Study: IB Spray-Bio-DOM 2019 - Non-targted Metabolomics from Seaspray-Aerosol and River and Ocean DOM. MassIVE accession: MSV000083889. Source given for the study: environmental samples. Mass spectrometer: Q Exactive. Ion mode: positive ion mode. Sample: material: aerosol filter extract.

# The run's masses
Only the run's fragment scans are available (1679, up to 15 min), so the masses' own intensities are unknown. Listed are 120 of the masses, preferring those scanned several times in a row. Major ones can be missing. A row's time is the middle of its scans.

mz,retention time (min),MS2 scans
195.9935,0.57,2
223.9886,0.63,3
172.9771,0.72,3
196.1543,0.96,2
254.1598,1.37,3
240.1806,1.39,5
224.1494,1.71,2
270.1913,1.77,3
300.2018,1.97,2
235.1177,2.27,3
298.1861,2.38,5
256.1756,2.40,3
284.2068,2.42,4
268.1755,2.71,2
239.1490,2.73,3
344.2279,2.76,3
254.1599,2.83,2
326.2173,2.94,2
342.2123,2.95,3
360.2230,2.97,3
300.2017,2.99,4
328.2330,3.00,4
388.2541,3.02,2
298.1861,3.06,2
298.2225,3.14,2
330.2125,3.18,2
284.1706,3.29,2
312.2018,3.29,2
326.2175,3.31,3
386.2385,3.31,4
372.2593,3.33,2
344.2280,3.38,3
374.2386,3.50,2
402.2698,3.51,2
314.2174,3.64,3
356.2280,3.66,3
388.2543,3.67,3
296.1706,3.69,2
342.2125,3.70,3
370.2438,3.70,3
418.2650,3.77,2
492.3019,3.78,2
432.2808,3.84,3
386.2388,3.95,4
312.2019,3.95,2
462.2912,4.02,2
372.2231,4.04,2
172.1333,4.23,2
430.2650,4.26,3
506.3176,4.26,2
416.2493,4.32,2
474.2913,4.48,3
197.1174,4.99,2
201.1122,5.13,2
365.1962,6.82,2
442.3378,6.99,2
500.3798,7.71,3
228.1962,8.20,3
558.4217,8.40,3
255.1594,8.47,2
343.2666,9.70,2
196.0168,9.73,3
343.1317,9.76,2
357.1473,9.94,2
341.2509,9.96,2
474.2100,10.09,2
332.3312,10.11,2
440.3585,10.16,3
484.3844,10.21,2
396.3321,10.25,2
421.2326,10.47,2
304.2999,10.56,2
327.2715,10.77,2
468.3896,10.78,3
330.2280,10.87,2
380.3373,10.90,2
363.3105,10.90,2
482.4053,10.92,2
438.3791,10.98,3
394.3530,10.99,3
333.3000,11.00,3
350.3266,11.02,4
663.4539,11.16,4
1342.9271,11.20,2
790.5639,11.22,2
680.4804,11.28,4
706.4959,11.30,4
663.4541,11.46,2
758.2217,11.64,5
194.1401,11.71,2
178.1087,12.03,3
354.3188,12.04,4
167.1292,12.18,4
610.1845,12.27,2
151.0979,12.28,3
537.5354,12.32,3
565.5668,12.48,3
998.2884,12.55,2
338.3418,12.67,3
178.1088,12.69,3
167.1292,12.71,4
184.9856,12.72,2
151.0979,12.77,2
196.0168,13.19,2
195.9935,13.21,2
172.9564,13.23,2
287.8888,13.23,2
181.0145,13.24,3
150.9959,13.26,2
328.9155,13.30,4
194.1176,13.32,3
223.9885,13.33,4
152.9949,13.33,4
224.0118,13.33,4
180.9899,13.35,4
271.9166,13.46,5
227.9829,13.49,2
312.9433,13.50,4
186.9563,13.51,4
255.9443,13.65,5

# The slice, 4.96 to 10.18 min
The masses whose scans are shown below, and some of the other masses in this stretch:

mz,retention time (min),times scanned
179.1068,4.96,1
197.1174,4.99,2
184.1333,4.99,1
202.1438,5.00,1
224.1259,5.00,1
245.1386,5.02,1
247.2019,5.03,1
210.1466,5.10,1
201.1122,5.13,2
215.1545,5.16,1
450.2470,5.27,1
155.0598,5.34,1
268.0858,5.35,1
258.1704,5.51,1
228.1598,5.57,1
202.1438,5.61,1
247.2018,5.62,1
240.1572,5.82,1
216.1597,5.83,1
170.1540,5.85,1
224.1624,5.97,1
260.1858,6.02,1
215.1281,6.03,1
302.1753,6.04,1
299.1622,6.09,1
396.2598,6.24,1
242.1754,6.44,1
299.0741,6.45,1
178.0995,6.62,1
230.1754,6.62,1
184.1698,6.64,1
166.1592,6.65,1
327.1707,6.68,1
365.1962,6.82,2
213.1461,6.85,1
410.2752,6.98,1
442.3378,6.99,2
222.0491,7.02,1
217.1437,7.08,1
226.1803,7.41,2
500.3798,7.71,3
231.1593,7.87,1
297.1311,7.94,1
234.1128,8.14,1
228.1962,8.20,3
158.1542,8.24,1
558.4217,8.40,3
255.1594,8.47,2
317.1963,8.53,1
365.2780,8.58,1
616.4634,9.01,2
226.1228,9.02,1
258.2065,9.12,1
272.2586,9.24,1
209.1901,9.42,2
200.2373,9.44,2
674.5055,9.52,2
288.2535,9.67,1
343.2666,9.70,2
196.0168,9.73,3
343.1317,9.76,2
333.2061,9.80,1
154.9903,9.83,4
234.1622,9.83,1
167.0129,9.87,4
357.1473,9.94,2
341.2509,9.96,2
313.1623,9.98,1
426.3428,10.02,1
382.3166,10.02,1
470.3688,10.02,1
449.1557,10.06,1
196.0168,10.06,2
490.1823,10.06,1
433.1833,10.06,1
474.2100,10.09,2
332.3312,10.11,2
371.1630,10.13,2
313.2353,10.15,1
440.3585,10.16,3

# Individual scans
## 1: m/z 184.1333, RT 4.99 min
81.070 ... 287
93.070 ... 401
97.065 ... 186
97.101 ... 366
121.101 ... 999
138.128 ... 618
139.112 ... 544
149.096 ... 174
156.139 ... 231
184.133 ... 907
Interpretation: Level 3: related to the [M+H-H2O]+ ion of Sebacic acid, O=C(O)CCCCCCCCC(=O)O, with +HN -O (-0.9840 Da). That gives C10H18NO2+. The formula is firmer than the structure.
Fragment ions:
- 81.070 C6H9+
- 93.070 C7H9+
- 97.065 C6H9O+
- 97.101 C7H13+
- 121.101 C9H13+
- 138.128 C9H16N+
- 139.112 C9H15O+
- 149.096 C10H13O+
- 156.139 C9H18NO+
- 184.133 C10H18NO2+ (precursor)

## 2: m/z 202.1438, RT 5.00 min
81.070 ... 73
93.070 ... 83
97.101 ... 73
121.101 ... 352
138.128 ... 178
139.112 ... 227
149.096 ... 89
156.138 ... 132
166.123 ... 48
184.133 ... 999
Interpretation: [M+H]+ of C10H19NO3; best candidate, uncertain: 10-amino-10-oxodecanoic acid, NC(=O)CCCCCCCCC(=O)O.
Ranked candidates for C10H19NO3 [M+H]+:
- 0.62 10-amino-10-oxodecanoic acid, NC(=O)CCCCCCCCC(=O)O
- 0.08 8-amino-3,6-dimethyl-8-oxooctanoic acid, CC(CCC(C)CC(=O)O)CC(N)=O
- 0.30 other
Fragment ions:
- 81.070 C6H9+
- 93.070 C7H9+
- 97.101 C7H13+
- 121.101 C9H13+
- 138.128 C9H16N+
- 139.112 C9H15O+
- 149.096 C10H13O+
- 156.138 C9H18NO+
- 166.123 C10H16NO+
- 184.133 C10H18NO2+

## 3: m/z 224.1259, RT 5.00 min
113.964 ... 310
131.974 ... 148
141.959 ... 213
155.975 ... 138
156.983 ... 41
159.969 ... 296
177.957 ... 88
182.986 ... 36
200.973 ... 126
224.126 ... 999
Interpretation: Comes out with scan 2, and the two masses fit one molecule, C10H19NO3, as [M+H]+ there and [M+Na]+ here. That would make the ion C10H19NNaO3+.

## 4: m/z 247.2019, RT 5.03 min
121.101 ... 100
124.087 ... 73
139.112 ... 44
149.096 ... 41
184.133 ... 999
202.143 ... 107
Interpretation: Ion formula C12H27N2O3+; adduct and structure open.
Fragment ions:
- 121.101 C9H13+
- 139.112 C9H15O+
- 184.133 C10H18NO2+
- 202.143 C10H20NO3+

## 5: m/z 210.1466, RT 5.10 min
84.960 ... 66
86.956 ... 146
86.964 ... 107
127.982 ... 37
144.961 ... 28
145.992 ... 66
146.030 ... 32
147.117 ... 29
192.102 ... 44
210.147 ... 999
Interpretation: Ion formula C10H21NNaO2+; adduct and structure open. This ion alone may not settle the call.

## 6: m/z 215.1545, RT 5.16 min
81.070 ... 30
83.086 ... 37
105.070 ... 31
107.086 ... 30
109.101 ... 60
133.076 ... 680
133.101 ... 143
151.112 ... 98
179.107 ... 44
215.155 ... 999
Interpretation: Ion C14H19N2+, likely [M+H]+ of C14H18N2; structure open.
Fragment ions:
- 81.070 C6H9+
- 83.086 C6H11+
- 105.070 C8H9+
- 107.086 C8H11+
- 109.101 C8H13+
- 133.076 C8H9N2+
- 133.101 C10H13+
- 215.155 C14H19N2+ (precursor)

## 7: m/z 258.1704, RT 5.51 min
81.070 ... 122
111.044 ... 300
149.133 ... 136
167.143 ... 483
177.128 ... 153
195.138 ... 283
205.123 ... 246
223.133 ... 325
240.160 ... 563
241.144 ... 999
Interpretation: Ion formula C13H24NO4+; adduct and structure open.
Fragment ions:
- 81.070 C6H9+
- 111.044 C6H7O2+
- 149.133 C11H17+
- 167.143 C11H19O+
- 177.128 C12H17O+
- 195.138 C12H19O2+
- 205.123 C13H17O2+
- 223.133 C13H19O3+
- 240.160 C13H22NO3+
- 241.144 C13H21O4+

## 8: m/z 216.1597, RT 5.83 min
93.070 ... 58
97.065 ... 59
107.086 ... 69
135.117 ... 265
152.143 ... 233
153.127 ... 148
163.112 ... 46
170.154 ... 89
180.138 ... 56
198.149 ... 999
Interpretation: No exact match. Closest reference: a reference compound, CCCC(C)CC(CN)CC(=O)O ([M+H]+ 188.1645), shifted by +27.9949 (+CO). Formula C11H21NO3, [M+H]+. The formula is firmer than the structure.
Fragment ions:
- 93.070 C7H9+
- 97.065 C6H9O+
- 107.086 C8H11+
- 135.117 C10H15+
- 152.143 C10H18N+
- 153.127 C10H17O+
- 163.112 C11H15O+
- 170.154 C10H20NO+
- 180.138 C11H18NO+
- 198.149 C11H20NO2+

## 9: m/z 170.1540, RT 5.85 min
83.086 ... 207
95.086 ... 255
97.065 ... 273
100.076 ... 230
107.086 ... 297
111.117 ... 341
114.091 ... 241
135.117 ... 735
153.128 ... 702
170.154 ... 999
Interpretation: Ion formula C10H20NO+; adduct and structure open.
Fragment ions:
- 83.086 C6H11+
- 95.086 C7H11+
- 97.065 C6H9O+
- 100.076 C5H10NO+
- 107.086 C8H11+
- 111.117 C8H15+
- 114.091 C6H12NO+
- 135.117 C10H15+
- 153.128 C10H17O+
- 170.154 C10H20NO+ (precursor)

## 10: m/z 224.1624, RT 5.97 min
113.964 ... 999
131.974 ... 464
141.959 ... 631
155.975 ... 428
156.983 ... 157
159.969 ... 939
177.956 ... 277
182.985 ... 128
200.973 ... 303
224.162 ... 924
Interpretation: Likely inorganic or metal-containing ion.

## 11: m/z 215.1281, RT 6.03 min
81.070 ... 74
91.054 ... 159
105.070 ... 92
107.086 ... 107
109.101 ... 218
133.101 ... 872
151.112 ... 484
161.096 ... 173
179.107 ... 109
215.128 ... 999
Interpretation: C11H18O4, [M+H]+: 2-Undecenedioic acid or an isomer (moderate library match). O=C(O)C=CCCCCCCCC(=O)O.
Fragment ions:
- 81.070 C6H9+
- 91.054 C7H7+
- 105.070 C8H9+
- 107.086 C8H11+
- 109.101 C8H13+
- 133.101 C10H13+
- 151.112 C10H15O+
- 215.128 C11H19O4+ (precursor)

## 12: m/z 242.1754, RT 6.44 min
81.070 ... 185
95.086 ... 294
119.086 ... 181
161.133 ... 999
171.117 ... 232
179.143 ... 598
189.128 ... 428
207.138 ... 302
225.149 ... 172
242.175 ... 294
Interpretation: Ion formula C13H24NO3+; adduct and structure open.
Fragment ions:
- 81.070 C6H9+
- 95.086 C7H11+
- 119.086 C9H11+
- 161.133 C12H17+
- 171.117 C13H15+
- 179.143 C12H19O+
- 189.128 C13H17O+
- 207.138 C13H19O2+
- 225.149 C13H21O3+
- 242.175 C13H24NO3+ (precursor)

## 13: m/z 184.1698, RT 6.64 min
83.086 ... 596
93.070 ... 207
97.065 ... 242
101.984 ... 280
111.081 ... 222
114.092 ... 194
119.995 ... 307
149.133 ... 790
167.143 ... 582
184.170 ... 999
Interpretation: Ion formula C11H22NO+; adduct and structure open.
Fragment ions:
- 83.086 C6H11+
- 93.070 C7H9+
- 97.065 C6H9O+
- 111.081 C7H11O+
- 114.092 C6H12NO+
- 149.133 C11H17+
- 167.143 C11H19O+
- 184.170 C11H22NO+ (precursor)

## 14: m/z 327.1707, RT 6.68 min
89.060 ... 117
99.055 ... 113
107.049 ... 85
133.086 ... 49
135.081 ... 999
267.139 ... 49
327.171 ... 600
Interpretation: Ion C19H23N2O3+, likely [M+H]+ of C19H22N2O3; structure open.
Ranked candidates for C19H22N2O3 [M+H]+:
- 0.20 CC(C)(c1ccc(O)cc1)c1ccc(OCC2CN=C(N)O2)cc1 (in silico)
- 0.80 other
Fragment ions:
- 99.055 C4H7N2O+
- 107.049 C7H7O+
- 135.081 C9H11O+
- 327.171 C19H23N2O3+ (precursor)

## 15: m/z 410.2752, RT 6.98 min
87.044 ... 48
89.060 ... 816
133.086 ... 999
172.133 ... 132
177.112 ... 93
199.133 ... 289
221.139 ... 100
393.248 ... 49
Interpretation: Ion formula probably C19H40NO8+.
Fragment ions:
- 87.044 C4H7O2+
- 89.060 C4H9O2+
- 133.086 C6H13O3+
- 172.133 C9H18NO2+
- 177.112 C8H17O4+
- 199.133 C11H19O3+
- 221.139 C10H21O5+
- 393.248 C19H37O8+

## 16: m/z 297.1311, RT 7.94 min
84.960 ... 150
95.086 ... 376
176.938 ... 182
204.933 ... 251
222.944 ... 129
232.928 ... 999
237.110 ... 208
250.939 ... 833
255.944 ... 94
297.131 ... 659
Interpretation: Ion C13H22NaO6+, likely [M+Na]+ of C13H22O6; structure open. Much of the strong signal is not assigned to this ion.

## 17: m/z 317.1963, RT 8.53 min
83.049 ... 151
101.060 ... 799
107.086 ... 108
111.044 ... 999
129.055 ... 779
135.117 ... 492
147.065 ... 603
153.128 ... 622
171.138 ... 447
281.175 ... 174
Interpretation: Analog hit: 3-hydroxydecanoyl glutamic acid | CCCCCCCC(O)CC(=O)NC(CCC(=O)O)C(=O)O | [M+H]+ | delta -0.9952 | +CH -N. That gives C16H28O6 ([M+H]+). The scaffold is a hypothesis.
Fragment ions:
- 83.049 C5H7O+
- 101.060 C5H9O2+
- 107.086 C8H11+
- 129.055 C6H9O3+
- 135.117 C10H15+
- 147.065 C6H11O4+
- 153.128 C10H17O+
- 281.175 C16H25O4+

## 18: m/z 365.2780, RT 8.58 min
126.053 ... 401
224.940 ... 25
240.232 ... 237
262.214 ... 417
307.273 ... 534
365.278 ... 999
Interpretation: [M+Na]+ of C19H38N2O3: Lauramidopropyl betaine, CCCCCCCCCCCC(=O)NCCC[N+](C)(C)CC(=O)[O-], or an isomer much like it.
Fragment ions:
- 126.053 C4H9NNaO2+
- 240.232 C15H30NO+
- 262.214 C15H29NNaO+
- 307.273 C17H36N2NaO+
- 365.278 C19H38N2NaO3+ (precursor)

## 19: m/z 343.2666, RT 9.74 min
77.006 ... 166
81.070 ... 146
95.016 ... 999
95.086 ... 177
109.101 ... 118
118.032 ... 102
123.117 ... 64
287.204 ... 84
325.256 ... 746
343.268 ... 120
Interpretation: Ion C20H39O2S+, likely [M+H]+ of C20H38O2S; structure open.
Ranked candidates for C20H38O2S [M+H]+:
- 0.18 CCCCCC=CCC=CCCCCCCCCS(=O)CCO (in silico)
- 0.82 other
Fragment ions:
- 77.006 C2H5OS+
- 81.070 C6H9+
- 95.016 C2H7O2S+
- 95.086 C7H11+
- 109.101 C8H13+
- 123.117 C9H15+
- 287.204 C16H31O2S+
- 325.256 C20H37OS+
- 343.268 C20H39O2S+ (precursor)

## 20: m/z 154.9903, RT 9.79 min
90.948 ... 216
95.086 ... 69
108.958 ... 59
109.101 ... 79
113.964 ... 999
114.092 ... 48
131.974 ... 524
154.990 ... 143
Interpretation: Probably not a sample metabolite as such: iron adduct ion, FeC4H7N2O+.

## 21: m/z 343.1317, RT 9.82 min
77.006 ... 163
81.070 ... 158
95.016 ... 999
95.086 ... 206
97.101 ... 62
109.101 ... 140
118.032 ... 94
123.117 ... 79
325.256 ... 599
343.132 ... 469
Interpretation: By mass alone: 123.117 C9H15+, 109.101 C8H13+, 97.101 C7H13+, 95.086 C7H11+, 81.070 C6H9+. No formula scored well. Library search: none.

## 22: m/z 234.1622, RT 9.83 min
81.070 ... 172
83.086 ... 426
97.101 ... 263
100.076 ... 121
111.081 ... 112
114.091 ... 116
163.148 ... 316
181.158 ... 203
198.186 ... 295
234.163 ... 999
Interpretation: [M+H]+ of C12H24ClNO; a weak lead is 12-chlorododecanamide, NC(=O)CCCCCCCCCCCCl or something close to it.
Fragment ions:
- 81.070 C6H9+
- 83.086 C6H11+
- 97.101 C7H13+
- 100.076 C5H10NO+
- 111.081 C7H11O+
- 114.091 C6H12NO+
- 198.186 C12H24NO+
- 234.163 C12H25ClNO+ (precursor)

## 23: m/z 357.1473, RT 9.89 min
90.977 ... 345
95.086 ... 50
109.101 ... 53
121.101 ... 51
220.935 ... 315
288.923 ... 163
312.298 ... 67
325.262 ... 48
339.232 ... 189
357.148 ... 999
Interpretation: By mass alone: 121.101 C9H13+, 109.101 C8H13+, 95.086 C7H11+. No formula scored well. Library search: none.

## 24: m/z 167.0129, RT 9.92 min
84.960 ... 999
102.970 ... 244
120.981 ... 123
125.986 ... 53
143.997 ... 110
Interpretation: Likely inorganic or metal-containing ion.

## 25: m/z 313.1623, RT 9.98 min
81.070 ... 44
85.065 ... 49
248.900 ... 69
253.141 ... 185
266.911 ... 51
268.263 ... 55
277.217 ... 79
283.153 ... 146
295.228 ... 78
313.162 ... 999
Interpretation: Ion C14H26NaO6+, likely [M+Na]+ of C14H26O6; structure open.
Fragment ions:
- 81.070 C6H9+
- 85.065 C5H9O+
- 253.141 C12H22NaO4+
- 283.153 C13H24NaO5+
- 313.162 C14H26NaO6+ (precursor)

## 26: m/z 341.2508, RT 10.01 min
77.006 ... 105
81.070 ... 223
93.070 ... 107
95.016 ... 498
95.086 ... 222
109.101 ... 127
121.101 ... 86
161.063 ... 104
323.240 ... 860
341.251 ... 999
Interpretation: Mass differences fit H2O to 323.240. Formula candidates: C20H37O2S+, score 0.80. Under C20H37O2S+: assigned product ions: 323.240 C20H35OS+, 161.063 C7H13O2S+, 121.101 C9H13+, 109.101 C8H13+, 95.086 C7H11+, 95.016 C2H7O2S+, 93.070 C7H9+, 81.070 C6H9+, 77.006 C2H5OS+. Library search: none.

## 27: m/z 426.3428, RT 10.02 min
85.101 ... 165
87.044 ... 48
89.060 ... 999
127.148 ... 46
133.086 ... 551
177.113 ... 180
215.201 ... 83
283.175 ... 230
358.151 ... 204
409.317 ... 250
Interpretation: [M+NH4]+ of C21H44O7; best candidate, uncertain: CCCCCCCCCOCCOCCOCCOCCOCCOCCO.
Ranked candidates for C21H44O7 [M+NH4]+:
- 0.65 CCCCCCCCCOCCOCCOCCOCCOCCOCCO
- 0.35 other
Fragment ions:
- 85.101 C6H13+
- 87.044 C4H7O2+
- 89.060 C4H9O2+
- 127.148 C9H19+
- 133.086 C6H13O3+
- 177.113 C8H17O4+
- 215.201 C13H27O2+
- 283.175 C12H27O7+
- 409.317 C21H45O7+

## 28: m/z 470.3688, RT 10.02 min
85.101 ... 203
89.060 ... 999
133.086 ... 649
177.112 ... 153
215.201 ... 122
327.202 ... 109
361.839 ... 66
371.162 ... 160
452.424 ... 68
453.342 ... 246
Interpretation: [M+NH4]+ of C23H48O8; best candidate, uncertain: CCCCCCCCCOCCOCCOCCOCCOCCOCCOCCO.
Ranked candidates for C23H48O8 [M+NH4]+:
- 0.61 CCCCCCCCCOCCOCCOCCOCCOCCOCCOCCO
- 0.39 other
Fragment ions:
- 85.101 C6H13+
- 89.060 C4H9O2+
- 133.086 C6H13O3+
- 177.112 C8H17O4+
- 215.201 C13H27O2+
- 327.202 C14H31O8+
- 453.342 C23H49O8+

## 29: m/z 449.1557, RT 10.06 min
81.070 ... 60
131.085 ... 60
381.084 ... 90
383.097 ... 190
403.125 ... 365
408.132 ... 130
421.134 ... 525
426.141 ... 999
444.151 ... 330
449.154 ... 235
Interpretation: By mass alone: 131.085 C10H11+, 81.070 C6H9+. No formula scored well. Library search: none.

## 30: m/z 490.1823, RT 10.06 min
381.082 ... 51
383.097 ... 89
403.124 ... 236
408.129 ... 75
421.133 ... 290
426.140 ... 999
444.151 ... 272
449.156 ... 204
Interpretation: Likely metal adduct ion.

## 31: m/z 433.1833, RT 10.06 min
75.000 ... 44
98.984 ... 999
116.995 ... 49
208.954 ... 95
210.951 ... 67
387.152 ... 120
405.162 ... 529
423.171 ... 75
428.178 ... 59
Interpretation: Ion formula probably C21H30NaO8+. This ion alone may not settle the call.

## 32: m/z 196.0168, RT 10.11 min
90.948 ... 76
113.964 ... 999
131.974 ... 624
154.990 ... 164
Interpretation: Likely inorganic or metal-containing ion.

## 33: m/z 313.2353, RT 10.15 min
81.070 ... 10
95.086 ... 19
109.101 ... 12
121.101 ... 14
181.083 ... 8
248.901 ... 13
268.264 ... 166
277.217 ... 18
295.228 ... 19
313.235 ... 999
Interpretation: Ion formula C16H34NaO4+; adduct and structure open. This ion alone may not settle the call.

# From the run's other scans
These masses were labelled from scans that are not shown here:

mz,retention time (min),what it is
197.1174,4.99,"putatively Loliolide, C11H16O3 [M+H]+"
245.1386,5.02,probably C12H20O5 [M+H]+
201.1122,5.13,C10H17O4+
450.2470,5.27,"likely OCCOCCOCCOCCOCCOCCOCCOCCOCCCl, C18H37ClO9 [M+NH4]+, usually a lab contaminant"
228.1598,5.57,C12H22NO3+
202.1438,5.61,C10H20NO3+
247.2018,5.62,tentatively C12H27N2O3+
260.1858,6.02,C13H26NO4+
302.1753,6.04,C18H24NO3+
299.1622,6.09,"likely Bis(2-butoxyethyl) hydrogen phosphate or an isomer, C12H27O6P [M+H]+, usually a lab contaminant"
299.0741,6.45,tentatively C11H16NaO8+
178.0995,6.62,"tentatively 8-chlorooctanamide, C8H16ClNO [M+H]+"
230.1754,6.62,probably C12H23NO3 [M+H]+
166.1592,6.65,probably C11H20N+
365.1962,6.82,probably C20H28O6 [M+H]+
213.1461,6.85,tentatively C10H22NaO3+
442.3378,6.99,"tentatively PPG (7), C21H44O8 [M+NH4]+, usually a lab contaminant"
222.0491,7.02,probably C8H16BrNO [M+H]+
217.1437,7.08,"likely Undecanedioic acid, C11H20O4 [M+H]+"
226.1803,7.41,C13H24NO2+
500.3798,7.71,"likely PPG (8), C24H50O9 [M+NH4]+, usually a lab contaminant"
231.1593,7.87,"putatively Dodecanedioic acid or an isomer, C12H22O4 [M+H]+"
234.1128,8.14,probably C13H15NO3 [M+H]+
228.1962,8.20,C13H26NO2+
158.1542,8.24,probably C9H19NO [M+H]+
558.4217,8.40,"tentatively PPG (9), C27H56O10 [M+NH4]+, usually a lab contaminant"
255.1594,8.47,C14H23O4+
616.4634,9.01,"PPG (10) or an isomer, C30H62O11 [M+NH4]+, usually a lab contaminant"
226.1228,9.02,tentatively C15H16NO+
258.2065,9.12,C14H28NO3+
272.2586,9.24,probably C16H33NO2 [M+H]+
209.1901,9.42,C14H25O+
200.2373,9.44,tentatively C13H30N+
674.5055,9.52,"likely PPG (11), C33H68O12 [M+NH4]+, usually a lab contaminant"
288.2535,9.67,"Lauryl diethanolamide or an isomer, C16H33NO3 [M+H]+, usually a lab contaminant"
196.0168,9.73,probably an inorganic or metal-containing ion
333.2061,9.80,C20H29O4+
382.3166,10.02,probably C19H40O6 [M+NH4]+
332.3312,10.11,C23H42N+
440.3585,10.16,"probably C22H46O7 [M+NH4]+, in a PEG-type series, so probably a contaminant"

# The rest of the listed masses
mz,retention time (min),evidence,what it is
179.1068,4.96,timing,probably [M+H-H2O]+ of the molecule that gives 197.1174 (putatively Loliolide)
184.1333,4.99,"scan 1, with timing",probably [M+H-H2O]+ of the molecule that gives 202.1438 (tentatively 10-amino-10-oxodecanoic acid)
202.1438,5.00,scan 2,"tentatively 10-amino-10-oxodecanoic acid, C10H19NO3 [M+H]+"
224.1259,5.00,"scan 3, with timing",probably [M+Na]+ of the molecule that gives 202.1438 (tentatively 10-amino-10-oxodecanoic acid)
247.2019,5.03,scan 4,C12H27N2O3+
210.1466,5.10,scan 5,probably C10H21NNaO2+
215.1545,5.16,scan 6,probably C14H18N2 [M+H]+
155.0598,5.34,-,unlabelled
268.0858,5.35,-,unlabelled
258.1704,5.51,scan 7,C13H24NO4+
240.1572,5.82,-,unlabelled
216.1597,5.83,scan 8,probably C11H21NO3 [M+H]+
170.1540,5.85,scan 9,C10H20NO+
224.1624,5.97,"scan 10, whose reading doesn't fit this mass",unlabelled
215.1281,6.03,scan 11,"tentatively 2-Undecenedioic acid or an isomer, C11H18O4 [M+H]+"
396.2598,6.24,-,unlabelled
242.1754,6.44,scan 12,C13H24NO3+
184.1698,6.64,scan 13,C11H22NO+
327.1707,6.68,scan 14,probably C19H22N2O3 [M+H]+
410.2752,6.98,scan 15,tentatively C19H40NO8+
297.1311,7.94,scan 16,probably C13H22O6 [M+Na]+ (the spectrum may be mixed)
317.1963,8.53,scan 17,probably C16H28O6 [M+H]+
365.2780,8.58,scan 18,"Lauramidopropyl betaine or an isomer, C19H38N2O3 [M+Na]+, usually a lab contaminant"
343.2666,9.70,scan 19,probably C20H38O2S [M+H]+
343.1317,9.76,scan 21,unlabelled
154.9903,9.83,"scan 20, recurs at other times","probably an iron adduct ion (perhaps background, or a peak's tail)"
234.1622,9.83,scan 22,"tentatively 12-chlorododecanamide or an isomer, C12H24ClNO [M+H]+"
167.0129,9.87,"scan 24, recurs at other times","probably an inorganic or metal-containing ion (perhaps background, or a peak's tail)"
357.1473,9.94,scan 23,unlabelled
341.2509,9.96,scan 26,unlabelled
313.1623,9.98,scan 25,probably C14H26O6 [M+Na]+
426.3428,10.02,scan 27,"tentatively CCCCCCCCCOCCOCCOCCOCCOCCOCCO, C21H44O7 [M+NH4]+, usually a lab contaminant"
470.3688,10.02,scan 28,"tentatively CCCCCCCCCOCCOCCOCCOCCOCCOCCOCCO, C23H48O8 [M+NH4]+, usually a lab contaminant"
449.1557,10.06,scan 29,unlabelled
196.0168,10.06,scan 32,probably an inorganic or metal-containing ion
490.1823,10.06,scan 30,probably a metal adduct ion
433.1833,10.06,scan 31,tentatively C21H30NaO8+
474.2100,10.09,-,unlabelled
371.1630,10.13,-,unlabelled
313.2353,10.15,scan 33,probably C16H34NaO4+

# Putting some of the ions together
- At 4.99 min, 2 masses probably come from one molecule, putatively Loliolide (C11H16O3): 197.1174 [M+H]+ and 179.1068 [M+H-H2O]+.
- At 5.00 min, 3 masses probably come from one molecule, tentatively 10-amino-10-oxodecanoic acid (C10H19NO3): 202.1438 [M+H]+, 224.1259 [M+Na]+ and 184.1333 [M+H-H2O]+.